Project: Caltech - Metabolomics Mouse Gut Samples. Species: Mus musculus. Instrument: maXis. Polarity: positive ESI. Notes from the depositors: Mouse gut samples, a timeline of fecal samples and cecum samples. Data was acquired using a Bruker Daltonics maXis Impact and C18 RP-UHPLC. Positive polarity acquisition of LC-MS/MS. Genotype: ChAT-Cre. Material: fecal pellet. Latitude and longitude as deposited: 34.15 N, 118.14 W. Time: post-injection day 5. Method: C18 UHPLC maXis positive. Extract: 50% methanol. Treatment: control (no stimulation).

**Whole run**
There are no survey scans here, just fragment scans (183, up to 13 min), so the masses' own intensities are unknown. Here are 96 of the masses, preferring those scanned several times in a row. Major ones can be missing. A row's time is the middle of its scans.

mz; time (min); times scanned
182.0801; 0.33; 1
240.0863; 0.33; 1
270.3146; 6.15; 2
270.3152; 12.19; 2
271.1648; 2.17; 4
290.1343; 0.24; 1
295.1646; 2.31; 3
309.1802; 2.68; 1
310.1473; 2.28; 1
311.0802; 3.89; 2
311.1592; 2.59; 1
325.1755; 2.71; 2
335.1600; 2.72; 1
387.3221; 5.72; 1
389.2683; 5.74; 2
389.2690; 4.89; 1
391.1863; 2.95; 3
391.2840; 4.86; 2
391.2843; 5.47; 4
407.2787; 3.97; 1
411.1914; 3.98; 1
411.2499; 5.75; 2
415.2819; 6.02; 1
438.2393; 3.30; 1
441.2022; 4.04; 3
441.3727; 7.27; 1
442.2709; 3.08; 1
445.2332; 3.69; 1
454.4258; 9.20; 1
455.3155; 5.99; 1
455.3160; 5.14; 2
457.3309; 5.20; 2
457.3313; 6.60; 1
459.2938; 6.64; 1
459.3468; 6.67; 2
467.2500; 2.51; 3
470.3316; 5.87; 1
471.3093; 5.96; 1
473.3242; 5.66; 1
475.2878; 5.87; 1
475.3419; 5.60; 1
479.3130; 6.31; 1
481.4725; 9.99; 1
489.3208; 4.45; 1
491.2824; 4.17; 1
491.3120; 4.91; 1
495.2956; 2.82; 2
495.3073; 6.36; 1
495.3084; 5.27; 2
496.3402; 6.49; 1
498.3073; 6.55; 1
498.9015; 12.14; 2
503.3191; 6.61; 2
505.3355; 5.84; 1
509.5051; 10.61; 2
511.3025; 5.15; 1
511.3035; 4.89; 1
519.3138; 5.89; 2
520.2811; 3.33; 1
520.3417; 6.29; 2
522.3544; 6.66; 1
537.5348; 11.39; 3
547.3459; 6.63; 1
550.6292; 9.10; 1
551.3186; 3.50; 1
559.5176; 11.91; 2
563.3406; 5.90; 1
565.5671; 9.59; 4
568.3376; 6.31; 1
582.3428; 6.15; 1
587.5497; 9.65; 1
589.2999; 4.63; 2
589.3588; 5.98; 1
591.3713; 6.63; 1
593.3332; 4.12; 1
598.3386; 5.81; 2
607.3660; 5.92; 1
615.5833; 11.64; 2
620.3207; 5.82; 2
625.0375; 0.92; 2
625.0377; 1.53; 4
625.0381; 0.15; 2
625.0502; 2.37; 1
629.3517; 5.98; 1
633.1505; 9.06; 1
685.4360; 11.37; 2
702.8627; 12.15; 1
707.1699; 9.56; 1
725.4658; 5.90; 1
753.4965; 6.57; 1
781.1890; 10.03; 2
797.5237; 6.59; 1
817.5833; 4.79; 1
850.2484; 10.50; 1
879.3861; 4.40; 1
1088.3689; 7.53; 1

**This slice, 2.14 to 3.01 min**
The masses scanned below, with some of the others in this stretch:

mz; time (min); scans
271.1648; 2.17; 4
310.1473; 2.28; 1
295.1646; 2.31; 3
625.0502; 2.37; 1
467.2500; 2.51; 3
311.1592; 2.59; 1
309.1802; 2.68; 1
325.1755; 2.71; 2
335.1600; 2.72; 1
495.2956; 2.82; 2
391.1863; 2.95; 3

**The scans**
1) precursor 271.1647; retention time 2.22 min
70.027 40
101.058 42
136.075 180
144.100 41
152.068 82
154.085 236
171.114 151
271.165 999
Ion C13H23N2O4+, likely [M+H]+ of C13H22N2O4; structure open. A better scan would help confirm this. (p = 0.71).
Assigned peaks:
  271.165 C13H23N2O4+ (precursor)
  154.085 C8H12NO2+ (C5H11NO2 lost)
  144.100 C7H14NO2+ (C6H9NO2 lost)
  136.075 C8H10NO+ (C5H13NO3 lost)
  101.058 C5H9O2+ (C8H14N2O2 lost)

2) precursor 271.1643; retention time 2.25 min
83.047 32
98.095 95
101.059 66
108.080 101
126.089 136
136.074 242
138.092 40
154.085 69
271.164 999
Best ion formula, uncertain: C13H23N2O4+. A better scan would help confirm this. (p = 0.80).
Assigned peaks:
  271.164 C13H23N2O4+ (precursor)
  154.085 C8H12NO2+ (C5H11NO2 lost)
  136.074 C8H10NO+ (C5H13NO3 lost)
  108.080 C7H10N+ (C6H13NO4 lost)
  101.059 C5H9O2+ (C8H14N2O2 lost)
  98.095 C6H12N+ (C7H11NO4 lost)

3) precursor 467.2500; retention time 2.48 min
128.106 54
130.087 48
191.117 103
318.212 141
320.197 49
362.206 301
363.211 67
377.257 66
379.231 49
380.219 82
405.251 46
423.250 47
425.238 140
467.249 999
Ion C22H35N4O7+, likely [M+H]+ of C22H34N4O7; structure open. (p = 0.75). Likely class: Carboxylic acids and derivatives. A better scan would help confirm this.
Assigned peaks:
  467.249 C22H35N4O7+ (precursor)
  425.238 C20H33N4O6+ (C2H2O lost)
  379.231 C19H31N4O4+ (C3H4O3 lost)
  362.206 C19H28N3O4+ (C3H7NO3 lost)
  191.117 C11H15N2O+
  128.106 C7H14NO+
Chance of each structure for C22H34N4O7 [M+H]+:
  CC(=O)NC(CCCCN=c1ccn(CCCCC(NC(C)=O)C(=O)O)c(C)c1O)C(=O)O: 22%
  something else: 78%

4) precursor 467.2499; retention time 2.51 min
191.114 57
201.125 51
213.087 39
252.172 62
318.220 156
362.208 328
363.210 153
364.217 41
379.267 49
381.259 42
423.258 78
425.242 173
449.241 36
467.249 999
Best ion formula, uncertain: C22H35N4O7+. (p = 0.58).
Assigned peaks:
  467.249 C22H35N4O7+ (precursor)
  423.258 C21H35N4O5+ (CO2 lost)
  381.259 C20H35N3O4+•
  379.267 C20H35N4O3+ (C2O4 lost)
  252.172 C18H22N+
  213.087 C12H11N3O+•
  191.114 C6H15N4O3+
Chance of each structure for C22H34N4O7 [M+H]+:
  CC(=O)NC(CCCCN=c1ccn(CCCCC(NC(C)=O)C(=O)O)c(C)c1O)C(=O)O: 23%
  something else: 77%

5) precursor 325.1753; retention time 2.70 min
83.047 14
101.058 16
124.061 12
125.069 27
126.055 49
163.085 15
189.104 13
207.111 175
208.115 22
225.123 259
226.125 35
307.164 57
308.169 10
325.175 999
Ion C16H25N2O5+, likely [M+H]+ of C16H24N2O5; structure open. A better scan would help confirm this. (p = 0.72).
Assigned peaks:
  325.175 C16H25N2O5+ (precursor)
  307.164 C16H23N2O4+ (H2O lost)
  225.123 C11H17N2O3+ (C5H8O2 lost)
  207.111 C11H15N2O2+ (C5H10O3 lost)
  163.085 C9H11N2O+ (C7H14O4 lost)
  126.055 C6H8NO2+ (C10H17NO3 lost)
  101.058 C5H9O2+
Chance of each structure for C16H24N2O5 [M+H]+:
  Z-DAP(BOC)-OL, CC(C)(C)OC(=O)NCC(CO)NC(=O)OCc1ccccc1: 9%
  CC(C)(C)OC(=O)NC(CO)CNC(=O)OCc1ccccc1: 6%
  something else: 85%

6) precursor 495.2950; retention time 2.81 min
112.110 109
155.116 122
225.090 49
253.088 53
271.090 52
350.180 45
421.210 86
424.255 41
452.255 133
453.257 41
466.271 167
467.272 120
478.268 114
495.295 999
Ion C28H39N4O4+, likely [M+H]+ of C28H38N4O4; structure open. (p = 0.95).
Assigned peaks:
  495.295 C28H39N4O4+ (precursor)
  478.268 C28H36N3O4+ (NH3 lost)
  467.272 C27H37N3O4+•
  424.255 C25H34N3O3+ (C3H5NO lost)
  421.210 C25H29N2O4+ (C3H10N2 lost)
  253.088 C19H11N+•
  225.090 C15H13O2+
  155.116 C8H15N2O+
  112.110 C7H14N+
Chance of each structure for C28H38N4O4 [M+H]+:
  O=C1CC2NCCCNCCCCN(CCCN1)C(=O)CCc1ccc(O)c(c1)Oc1ccc2cc1 (in silico): 8%
  O=C1CC2NCCCNCCCCN(CCCN1)C(=O)C(Cc1ccc(O)cc1)c1cc2ccc1O (in silico): 3%
  something else: 89%

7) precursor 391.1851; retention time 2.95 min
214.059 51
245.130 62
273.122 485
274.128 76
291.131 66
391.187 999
Formula candidates: C16H33NaO7P+, score 0.12. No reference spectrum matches.

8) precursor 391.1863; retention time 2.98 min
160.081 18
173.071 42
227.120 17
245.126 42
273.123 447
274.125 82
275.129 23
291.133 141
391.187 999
Best ion formula, uncertain: C20H27N2O6+. A better scan would help confirm this. (p = 0.71).
Assigned peaks:
  391.187 C20H27N2O6+ (precursor)
  291.133 C15H19N2O4+ (C5H8O2 lost)
  273.123 C15H17N2O3+ (C5H10O3 lost)
  245.126 C14H17N2O2+ (C6H10O4 lost)

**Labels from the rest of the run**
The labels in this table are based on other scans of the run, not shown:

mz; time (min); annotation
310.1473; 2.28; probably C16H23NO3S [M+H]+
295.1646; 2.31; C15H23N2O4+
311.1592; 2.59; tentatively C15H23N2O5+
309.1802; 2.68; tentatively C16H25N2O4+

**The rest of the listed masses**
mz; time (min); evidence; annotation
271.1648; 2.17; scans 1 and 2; probably C13H22N2O4 [M+H]+
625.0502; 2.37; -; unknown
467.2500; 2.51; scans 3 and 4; probably C22H34N4O7 [M+H]+
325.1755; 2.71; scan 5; probably C16H24N2O5 [M+H]+
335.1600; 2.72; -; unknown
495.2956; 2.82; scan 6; probably C28H38N4O4 [M+H]+
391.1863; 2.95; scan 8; tentatively C20H27N2O6+